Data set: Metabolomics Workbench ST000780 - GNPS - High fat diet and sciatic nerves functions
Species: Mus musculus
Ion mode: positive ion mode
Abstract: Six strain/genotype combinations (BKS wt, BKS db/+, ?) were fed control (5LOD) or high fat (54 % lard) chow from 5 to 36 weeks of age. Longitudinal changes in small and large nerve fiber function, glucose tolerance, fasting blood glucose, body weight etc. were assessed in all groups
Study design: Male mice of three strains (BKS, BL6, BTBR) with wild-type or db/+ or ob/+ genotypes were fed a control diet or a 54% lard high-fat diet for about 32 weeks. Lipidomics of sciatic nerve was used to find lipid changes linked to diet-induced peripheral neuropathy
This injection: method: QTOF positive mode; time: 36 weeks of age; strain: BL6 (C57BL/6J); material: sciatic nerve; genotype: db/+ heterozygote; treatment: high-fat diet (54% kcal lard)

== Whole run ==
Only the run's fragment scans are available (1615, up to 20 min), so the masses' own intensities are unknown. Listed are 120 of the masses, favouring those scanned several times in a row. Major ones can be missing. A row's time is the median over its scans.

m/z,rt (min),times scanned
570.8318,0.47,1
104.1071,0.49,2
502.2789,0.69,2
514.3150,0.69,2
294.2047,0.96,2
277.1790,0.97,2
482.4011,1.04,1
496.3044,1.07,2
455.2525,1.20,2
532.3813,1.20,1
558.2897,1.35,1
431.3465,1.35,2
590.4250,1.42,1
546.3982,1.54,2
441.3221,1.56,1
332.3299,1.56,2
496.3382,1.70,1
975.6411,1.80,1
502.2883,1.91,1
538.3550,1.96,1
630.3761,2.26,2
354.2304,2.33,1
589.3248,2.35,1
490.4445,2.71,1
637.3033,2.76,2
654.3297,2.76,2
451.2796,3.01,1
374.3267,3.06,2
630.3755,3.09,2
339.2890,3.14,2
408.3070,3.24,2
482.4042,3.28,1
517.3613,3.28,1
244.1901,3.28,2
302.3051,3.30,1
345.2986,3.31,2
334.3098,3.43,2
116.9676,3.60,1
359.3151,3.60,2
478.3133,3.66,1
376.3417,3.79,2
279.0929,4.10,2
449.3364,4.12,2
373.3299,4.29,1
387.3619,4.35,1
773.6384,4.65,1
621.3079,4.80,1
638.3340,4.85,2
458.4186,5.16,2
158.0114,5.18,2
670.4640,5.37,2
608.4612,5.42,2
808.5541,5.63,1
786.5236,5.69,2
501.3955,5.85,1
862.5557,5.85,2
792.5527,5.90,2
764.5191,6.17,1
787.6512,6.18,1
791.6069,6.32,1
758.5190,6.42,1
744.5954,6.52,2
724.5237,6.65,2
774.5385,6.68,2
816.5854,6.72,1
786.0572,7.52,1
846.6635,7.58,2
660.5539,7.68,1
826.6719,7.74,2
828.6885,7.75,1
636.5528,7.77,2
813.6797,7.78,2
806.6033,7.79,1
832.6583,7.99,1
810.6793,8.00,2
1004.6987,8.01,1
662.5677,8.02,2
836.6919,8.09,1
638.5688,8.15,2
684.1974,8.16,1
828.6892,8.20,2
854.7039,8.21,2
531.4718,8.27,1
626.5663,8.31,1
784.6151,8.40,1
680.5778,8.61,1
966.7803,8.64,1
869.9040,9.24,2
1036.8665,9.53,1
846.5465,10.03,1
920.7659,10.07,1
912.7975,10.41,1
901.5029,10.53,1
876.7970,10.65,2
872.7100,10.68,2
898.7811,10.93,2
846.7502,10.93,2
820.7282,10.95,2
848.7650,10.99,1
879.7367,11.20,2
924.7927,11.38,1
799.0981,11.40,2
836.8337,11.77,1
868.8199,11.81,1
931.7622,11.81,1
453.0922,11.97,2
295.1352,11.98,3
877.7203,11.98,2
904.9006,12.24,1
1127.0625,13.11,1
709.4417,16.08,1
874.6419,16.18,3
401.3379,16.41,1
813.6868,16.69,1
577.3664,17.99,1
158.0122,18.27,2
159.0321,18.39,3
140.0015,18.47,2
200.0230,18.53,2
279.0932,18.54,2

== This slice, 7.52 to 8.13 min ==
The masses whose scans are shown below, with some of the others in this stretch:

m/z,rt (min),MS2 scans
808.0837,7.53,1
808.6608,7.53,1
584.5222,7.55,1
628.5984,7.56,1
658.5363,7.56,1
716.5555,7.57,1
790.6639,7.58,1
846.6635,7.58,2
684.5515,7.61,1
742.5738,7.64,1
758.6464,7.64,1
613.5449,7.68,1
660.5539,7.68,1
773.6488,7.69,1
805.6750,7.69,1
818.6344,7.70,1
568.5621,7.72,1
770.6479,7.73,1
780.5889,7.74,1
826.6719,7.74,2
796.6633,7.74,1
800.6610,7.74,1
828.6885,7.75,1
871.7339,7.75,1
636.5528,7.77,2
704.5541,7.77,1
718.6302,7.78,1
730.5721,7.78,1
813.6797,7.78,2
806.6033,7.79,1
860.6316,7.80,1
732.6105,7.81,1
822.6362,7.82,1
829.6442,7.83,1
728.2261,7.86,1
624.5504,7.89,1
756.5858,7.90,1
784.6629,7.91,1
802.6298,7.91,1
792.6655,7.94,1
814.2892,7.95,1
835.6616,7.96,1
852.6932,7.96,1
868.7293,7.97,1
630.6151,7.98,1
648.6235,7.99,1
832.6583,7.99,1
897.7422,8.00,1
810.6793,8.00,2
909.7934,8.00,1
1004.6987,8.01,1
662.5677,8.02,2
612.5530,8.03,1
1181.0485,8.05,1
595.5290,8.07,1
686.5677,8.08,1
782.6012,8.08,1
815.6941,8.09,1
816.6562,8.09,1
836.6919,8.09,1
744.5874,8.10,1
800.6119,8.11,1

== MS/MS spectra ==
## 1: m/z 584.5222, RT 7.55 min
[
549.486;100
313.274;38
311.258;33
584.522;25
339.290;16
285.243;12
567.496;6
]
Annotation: DG 32:1, C35H66O5, [M+NH4]+; diacylglycerol by its class-specific fragments.
Fragment ions:
  m/z 584.522 precursor
  m/z 567.496 C35H67O5+ (NH3 lost)
  m/z 549.486 C35H65O4+ (H2O + NH3 lost)
  m/z 339.290 C21H39O3+
  m/z 313.274 C19H37O3+
  m/z 311.258 C19H35O3+
  m/z 285.243 C17H33O3+

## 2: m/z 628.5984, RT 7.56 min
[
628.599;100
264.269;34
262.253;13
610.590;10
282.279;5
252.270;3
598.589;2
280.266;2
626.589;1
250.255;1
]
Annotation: Ion formula C42H78NO2+; adduct and structure open. Likely class: Sphingolipids.
Fragment ions:
  m/z 628.599 precursor
  m/z 610.590 C42H76NO+ (H2O lost)
  m/z 598.589 C41H76NO+ (CH2O lost)
  m/z 282.279 C18H36NO+
  m/z 280.266 C18H34NO+
  m/z 264.269 C18H34N+
  m/z 262.253 C18H32N+
  m/z 252.270 C17H34N+

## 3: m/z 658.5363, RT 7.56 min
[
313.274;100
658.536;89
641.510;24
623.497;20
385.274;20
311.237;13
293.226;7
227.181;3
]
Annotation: Tentative composition C41H72NO5+.
Fragment ions:
  m/z 658.536 precursor
  m/z 641.510 C41H69O5+ (NH3 lost)
  m/z 385.274 C25H37O3+
  m/z 313.274 C19H37O3+
  m/z 311.237 C22H31O+
  m/z 293.226 C22H29+

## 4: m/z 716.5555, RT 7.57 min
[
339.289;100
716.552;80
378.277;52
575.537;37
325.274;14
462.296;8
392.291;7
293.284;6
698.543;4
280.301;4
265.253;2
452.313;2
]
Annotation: [M+H]+ of C40H78NO7P. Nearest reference: PE O-35:2; the fit is partial.
Fragment ions:
  m/z 716.552 precursor
  m/z 575.537 C38H71O3+
  m/z 339.289 C21H39O3+
  m/z 325.274 C20H37O3+
  m/z 293.284 C20H37O+
  m/z 280.301 C19H38N+

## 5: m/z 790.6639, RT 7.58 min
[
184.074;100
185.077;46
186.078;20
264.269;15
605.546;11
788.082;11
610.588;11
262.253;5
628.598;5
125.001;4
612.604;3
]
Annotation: ether phosphatidylcholine; PC O-37:0; C45H92NO7P; [M+H]+.
Fragment ions:
  m/z 264.269 C18H34N+
  m/z 262.253 C18H32N+
  m/z 184.074 C5H15NO4P+

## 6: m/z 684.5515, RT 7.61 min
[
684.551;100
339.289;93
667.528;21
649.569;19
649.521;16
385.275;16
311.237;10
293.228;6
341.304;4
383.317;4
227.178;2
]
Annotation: Fragments are those of a diacylglycerol. Mass fits DG 18:1_22:6, C43H70O5, as [M+NH4]+.
Fragment ions:
  m/z 684.551 precursor
  m/z 667.528 C43H71O5+ (NH3 lost)
  m/z 649.521 C43H69O4+ (H2O + NH3 lost)
  m/z 385.275 C25H37O3+
  m/z 341.304 C21H41O3+
  m/z 339.289 C21H39O3+
  m/z 311.237 C22H31O+
  m/z 293.228 C22H29+

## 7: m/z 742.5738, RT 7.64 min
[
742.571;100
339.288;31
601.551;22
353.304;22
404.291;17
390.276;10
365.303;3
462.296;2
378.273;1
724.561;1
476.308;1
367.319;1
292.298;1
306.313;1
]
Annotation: Likely formula C42H80NO7P ([M+H]+, ion C42H81NO7P+). Likely class: Glycerophospholipids.
Fragment ions:
  m/z 742.571 precursor
  m/z 724.561 C42H79NO6P+ (H2O lost)
  m/z 462.296 C23H45NO6P+
  m/z 404.291 C21H43NO4P+
  m/z 390.276 C20H41NO4P+
  m/z 365.303 C23H41O3+
  m/z 353.304 C22H41O3+
  m/z 339.288 C21H39O3+

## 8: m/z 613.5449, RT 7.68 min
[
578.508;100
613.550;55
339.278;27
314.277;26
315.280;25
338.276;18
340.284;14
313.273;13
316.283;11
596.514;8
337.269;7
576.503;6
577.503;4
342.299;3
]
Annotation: Tentative composition C36H73N2O5+.

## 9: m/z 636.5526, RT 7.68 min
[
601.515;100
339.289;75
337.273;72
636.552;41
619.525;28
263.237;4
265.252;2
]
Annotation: DG 18:1_18:2, C39H70O5, [M+NH4]+; diacylglycerol by its class-specific fragments.
Fragment ions:
  m/z 636.552 precursor
  m/z 601.515 C39H69O4+ (H2O + NH3 lost)
  m/z 339.289 C21H39O3+
  m/z 337.273 C21H37O3+

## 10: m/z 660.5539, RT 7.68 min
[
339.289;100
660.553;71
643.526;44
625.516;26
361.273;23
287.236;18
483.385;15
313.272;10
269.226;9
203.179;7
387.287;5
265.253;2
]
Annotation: DG 18:1_20:4, C41H70O5, [M+NH4]+; diacylglycerol by its class-specific fragments.
Fragment ions:
  m/z 660.553 precursor
  m/z 643.526 C41H71O5+ (NH3 lost)
  m/z 625.516 C41H69O4+ (H2O + NH3 lost)
  m/z 387.287 C25H39O3+
  m/z 361.273 C23H37O3+
  m/z 339.289 C21H39O3+
  m/z 313.272 C19H37O3+
  m/z 287.236 C20H31O+
  m/z 269.226 C20H29+
  m/z 203.179 C15H23+

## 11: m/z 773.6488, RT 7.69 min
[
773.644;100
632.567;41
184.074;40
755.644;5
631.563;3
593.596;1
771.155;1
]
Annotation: Level 3: SM 39:1;O2 | C44H89N2O6P | [M+H]+.
Fragment ions:
  m/z 755.644 C44H88N2O5P+ (H2O lost)
  m/z 184.074 C5H15NO4P+

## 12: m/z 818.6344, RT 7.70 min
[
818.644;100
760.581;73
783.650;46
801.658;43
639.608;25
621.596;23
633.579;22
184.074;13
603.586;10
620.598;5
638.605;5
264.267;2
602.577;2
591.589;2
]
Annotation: Ion formula C47H90NNaO6P+; adduct and structure open. Another ion of the same compound would help confirm this.

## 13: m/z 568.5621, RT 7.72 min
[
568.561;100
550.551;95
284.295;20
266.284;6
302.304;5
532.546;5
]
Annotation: [M+H]+ of Cer 36:0;O2, C36H73NO3; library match, given at the level the spectrum supports.
Fragment ions:
  m/z 568.561 precursor
  m/z 532.546 C36H70NO+ (2 H2O lost)
  m/z 302.304 C18H40NO2+
  m/z 284.295 C18H38NO+
  m/z 266.284 C18H36N+

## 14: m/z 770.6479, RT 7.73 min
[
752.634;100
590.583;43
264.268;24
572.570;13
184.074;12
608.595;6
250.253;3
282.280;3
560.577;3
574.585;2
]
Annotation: Ion formula C45H88NO8+; adduct and structure open.

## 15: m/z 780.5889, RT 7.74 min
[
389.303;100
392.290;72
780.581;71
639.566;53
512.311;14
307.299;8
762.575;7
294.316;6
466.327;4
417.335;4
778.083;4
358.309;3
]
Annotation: C45H82NO7P, [M+H]+: PE O-40:5 or an isomer (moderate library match). Compound class: ether phosphatidylethanolamine.
Fragment ions:
  m/z 762.575 C45H81NO6P+ (H2O lost)
  m/z 512.311 C27H47NO6P+
  m/z 466.327 C23H49NO6P+
  m/z 392.290 C20H43NO4P+
  m/z 389.303 C25H41O3+
  m/z 307.299 C21H39O+
  m/z 294.316 C20H40N+

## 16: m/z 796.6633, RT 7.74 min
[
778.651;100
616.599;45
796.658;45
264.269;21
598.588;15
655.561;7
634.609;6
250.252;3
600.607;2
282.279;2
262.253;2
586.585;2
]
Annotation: Likely formula C47H89NO8 ([M+H]+, ion C47H90NO8+). Likely class: Sphingolipids.
Fragment ions:
  m/z 796.658 precursor
  m/z 778.651 C47H88NO7+ (H2O lost)
  m/z 616.599 C45H76+•
  m/z 264.269 C18H34N+

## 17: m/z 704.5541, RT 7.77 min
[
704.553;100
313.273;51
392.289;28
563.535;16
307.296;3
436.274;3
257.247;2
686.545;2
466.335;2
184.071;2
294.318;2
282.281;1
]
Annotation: Candidate ion formulas, none certain: C41H74N3O6+, score 0.49. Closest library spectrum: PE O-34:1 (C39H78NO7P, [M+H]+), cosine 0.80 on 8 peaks; too weak to name it.

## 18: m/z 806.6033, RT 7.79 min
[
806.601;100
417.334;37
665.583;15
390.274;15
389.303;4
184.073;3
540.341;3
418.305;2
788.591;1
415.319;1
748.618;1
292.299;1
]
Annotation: Ion formula C47H85NO7P+; adduct and structure open. Likely class: Glycerophospholipids.
Fragment ions:
  m/z 806.601 precursor
  m/z 417.334 C27H45O3+
  m/z 390.274 C24H38O4+•
  m/z 389.303 C25H41O3+
  m/z 184.073 C5H15NO4P+

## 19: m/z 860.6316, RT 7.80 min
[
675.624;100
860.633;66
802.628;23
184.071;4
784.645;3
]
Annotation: phosphatidylserine; PS 41:1; C47H90NO10P; [M+H]+.
Fragment ions:
  m/z 860.633 precursor
  m/z 802.628 C45H89NO8P+ (C2H2O2 lost)

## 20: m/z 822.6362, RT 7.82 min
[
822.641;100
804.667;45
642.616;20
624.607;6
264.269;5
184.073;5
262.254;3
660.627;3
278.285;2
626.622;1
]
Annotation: Tentative composition C46H89NNaO9+. Another ion of the same compound would help confirm this.

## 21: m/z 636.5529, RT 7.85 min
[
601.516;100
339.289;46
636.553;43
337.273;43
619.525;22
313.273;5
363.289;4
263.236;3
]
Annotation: Level 3: DG 18:1_18:2 | C39H70O5 | [M+NH4]+. Double-bond positions are not determined.
Fragment ions:
  m/z 636.553 precursor
  m/z 601.516 C39H69O4+ (H2O + NH3 lost)
  m/z 363.289 C23H39O3+
  m/z 339.289 C21H39O3+
  m/z 337.273 C21H37O3+
  m/z 313.273 C19H37O3+

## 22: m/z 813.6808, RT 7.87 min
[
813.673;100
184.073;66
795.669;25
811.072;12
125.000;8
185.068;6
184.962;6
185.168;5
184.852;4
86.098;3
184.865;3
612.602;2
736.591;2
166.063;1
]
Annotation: Lipid: SM 42:2;O2 (C47H93N2O6P, [M+H]+).
Fragment ions:
  m/z 795.669 C47H92N2O5P+ (H2O lost)
  m/z 185.068 C4H14N2O4P+
  m/z 184.073 C5H15NO4P+
  m/z 125.000 C2H6O4P+

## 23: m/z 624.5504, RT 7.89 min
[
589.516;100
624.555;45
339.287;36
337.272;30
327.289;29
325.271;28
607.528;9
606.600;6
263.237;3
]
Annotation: diacylglycerol; DG 35:2; C38H70O5; [M+NH4]+.
Fragment ions:
  m/z 624.555 precursor
  m/z 607.528 C38H71O5+ (NH3 lost)
  m/z 589.516 C38H69O4+ (H2O + NH3 lost)
  m/z 339.287 C21H39O3+
  m/z 337.272 C21H37O3+
  m/z 327.289 C20H39O3+

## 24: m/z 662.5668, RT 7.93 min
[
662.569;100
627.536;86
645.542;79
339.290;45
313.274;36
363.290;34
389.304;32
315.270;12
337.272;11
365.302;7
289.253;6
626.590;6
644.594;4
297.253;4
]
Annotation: Fragments are those of a diacylglycerol. Mass fits DG 38:4, C41H72O5, as [M+NH4]+.
Fragment ions:
  m/z 662.569 precursor
  m/z 645.542 C41H73O5+ (NH3 lost)
  m/z 627.536 C41H71O4+ (H2O + NH3 lost)
  m/z 389.304 C25H41O3+
  m/z 363.290 C23H39O3+
  m/z 339.290 C21H39O3+
  m/z 337.272 C21H37O3+
  m/z 315.270 C22H35O+
  m/z 313.274 C19H37O3+
  m/z 289.253 C20H33O+

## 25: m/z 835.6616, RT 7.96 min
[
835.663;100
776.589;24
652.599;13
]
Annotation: [M+Na]+ of SM 42:2;O2, C47H93N2O6P.
Fragment ions:
  m/z 835.663 precursor
  m/z 776.589 C44H84NNaO6P+ (C3H9N lost)

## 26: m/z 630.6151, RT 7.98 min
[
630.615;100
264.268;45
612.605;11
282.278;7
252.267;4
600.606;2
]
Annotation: Ion formula C42H80NO2+; adduct and structure open. Likely class: Sphingolipids.
Fragment ions:
  m/z 630.615 precursor
  m/z 612.605 C42H78NO+ (H2O lost)
  m/z 600.606 C41H78NO+ (CH2O lost)
  m/z 282.278 C18H36NO+
  m/z 264.268 C18H34N+
  m/z 252.267 C17H34N+

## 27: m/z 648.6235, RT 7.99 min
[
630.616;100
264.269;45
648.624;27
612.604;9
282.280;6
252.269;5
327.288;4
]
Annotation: Cer 18:1;O2/24:1, C42H81NO3, [M+H]+; ceramide by its class-specific fragments.
Fragment ions:
  m/z 648.624 precursor
  m/z 630.616 C42H80NO2+ (H2O lost)
  m/z 612.604 C42H78NO+ (2 H2O lost)
  m/z 327.288 C20H39O3+
  m/z 282.280 C18H36NO+
  m/z 264.269 C18H34N+
  m/z 252.269 C17H34N+

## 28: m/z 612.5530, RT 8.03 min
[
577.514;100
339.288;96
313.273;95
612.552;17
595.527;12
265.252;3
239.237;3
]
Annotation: Lipid: DG 16:0_18:1 (C37H70O5, [M+NH4]+). Chain lengths come from the fragments; sn-positions and double-bond positions are open.
Fragment ions:
  m/z 612.552 precursor
  m/z 595.527 C37H71O5+ (NH3 lost)
  m/z 339.288 C21H39O3+
  m/z 313.273 C19H37O3+

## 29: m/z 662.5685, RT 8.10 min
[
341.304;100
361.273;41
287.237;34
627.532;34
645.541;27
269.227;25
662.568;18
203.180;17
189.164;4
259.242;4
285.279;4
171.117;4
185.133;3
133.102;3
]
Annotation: DG 18:0_20:4, C41H72O5, [M+NH4]+; diacylglycerol by its class-specific fragments.
Fragment ions:
  m/z 662.568 precursor
  m/z 645.541 C41H73O5+ (NH3 lost)
  m/z 627.532 C41H71O4+ (H2O + NH3 lost)
  m/z 361.273 C23H37O3+
  m/z 341.304 C21H41O3+
  m/z 287.237 C20H31O+
  m/z 269.227 C20H29+
  m/z 203.180 C15H23+
  m/z 189.164 C14H21+

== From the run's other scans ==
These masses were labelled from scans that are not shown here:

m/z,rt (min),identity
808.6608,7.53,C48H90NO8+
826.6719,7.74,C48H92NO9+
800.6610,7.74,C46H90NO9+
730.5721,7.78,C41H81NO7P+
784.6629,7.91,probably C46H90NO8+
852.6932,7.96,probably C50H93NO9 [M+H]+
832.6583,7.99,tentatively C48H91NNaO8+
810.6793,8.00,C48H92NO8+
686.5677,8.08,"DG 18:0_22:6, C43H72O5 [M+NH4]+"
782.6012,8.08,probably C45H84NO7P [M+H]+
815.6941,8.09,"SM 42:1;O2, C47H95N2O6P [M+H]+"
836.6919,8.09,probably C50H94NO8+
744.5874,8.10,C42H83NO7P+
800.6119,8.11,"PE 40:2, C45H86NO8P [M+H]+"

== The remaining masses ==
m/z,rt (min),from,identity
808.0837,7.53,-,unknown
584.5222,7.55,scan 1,"DG 32:1, C35H66O5 [M+NH4]+"
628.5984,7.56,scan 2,C42H78NO2+
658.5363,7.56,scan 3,tentatively C41H72NO5+
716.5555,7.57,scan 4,"tentatively PE O-35:2 or an isomer, C40H78NO7P [M+H]+"
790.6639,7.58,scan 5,"PC O-37:0, C45H92NO7P [M+H]+"
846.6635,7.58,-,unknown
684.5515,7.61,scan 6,"DG 18:1_22:6, C43H70O5 [M+NH4]+"
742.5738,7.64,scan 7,probably C42H80NO7P [M+H]+
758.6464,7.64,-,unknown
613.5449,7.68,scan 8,tentatively C36H73N2O5+
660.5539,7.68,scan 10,"DG 18:1_20:4, C41H70O5 [M+NH4]+"
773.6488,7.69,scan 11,"SM 39:1;O2, C44H89N2O6P [M+H]+"
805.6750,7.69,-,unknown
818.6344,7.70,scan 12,probably C47H90NNaO6P+
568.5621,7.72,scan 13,"putatively Cer 36:0;O2, C36H73NO3 [M+H]+"
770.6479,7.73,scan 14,probably C45H88NO8+
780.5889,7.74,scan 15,"tentatively PE O-40:5 or an isomer, C45H82NO7P [M+H]+"
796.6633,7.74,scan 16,probably C47H89NO8 [M+H]+
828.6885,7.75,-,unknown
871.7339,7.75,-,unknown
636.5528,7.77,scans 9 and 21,"DG 18:1_18:2, C39H70O5 [M+NH4]+"
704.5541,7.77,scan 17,unknown
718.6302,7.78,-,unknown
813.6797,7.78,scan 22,"SM 42:2;O2, C47H93N2O6P [M+H]+"
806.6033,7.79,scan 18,C47H85NO7P+
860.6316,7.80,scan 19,"PS 41:1, C47H90NO10P [M+H]+"
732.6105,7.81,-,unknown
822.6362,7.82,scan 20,tentatively C46H89NNaO9+
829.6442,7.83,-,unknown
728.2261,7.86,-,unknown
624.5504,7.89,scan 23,"DG 35:2, C38H70O5 [M+NH4]+"
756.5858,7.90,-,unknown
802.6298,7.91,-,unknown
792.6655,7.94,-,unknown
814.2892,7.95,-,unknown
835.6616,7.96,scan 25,"SM 42:2;O2, C47H93N2O6P [M+Na]+"
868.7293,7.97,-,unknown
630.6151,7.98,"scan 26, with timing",probably [M+H-H2O]+ of the molecule that gives 648.6235 (Cer 18:1;O2/24:1)
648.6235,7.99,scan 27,"Cer 18:1;O2/24:1, C42H81NO3 [M+H]+"
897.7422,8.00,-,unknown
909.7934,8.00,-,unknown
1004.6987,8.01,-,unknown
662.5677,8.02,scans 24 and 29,"DG 38:4, C41H72O5 [M+NH4]+"
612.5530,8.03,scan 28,"DG 16:0_18:1, C37H70O5 [M+NH4]+"
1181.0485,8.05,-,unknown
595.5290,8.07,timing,probably [M+H]+ of the molecule that gives 612.5530 (DG 16:0_18:1)
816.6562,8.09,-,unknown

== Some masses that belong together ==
- At 7.99 min, 2 masses probably come from one molecule, Cer 18:1;O2/24:1 (C42H81NO3): 648.6235 [M+H]+ and 630.6151 [M+H-H2O]+.
- At 8.03 min, 2 masses probably come from one molecule, DG 16:0_18:1 (C37H70O5): 612.5530 [M+NH4]+ and 595.5290 [M+H]+.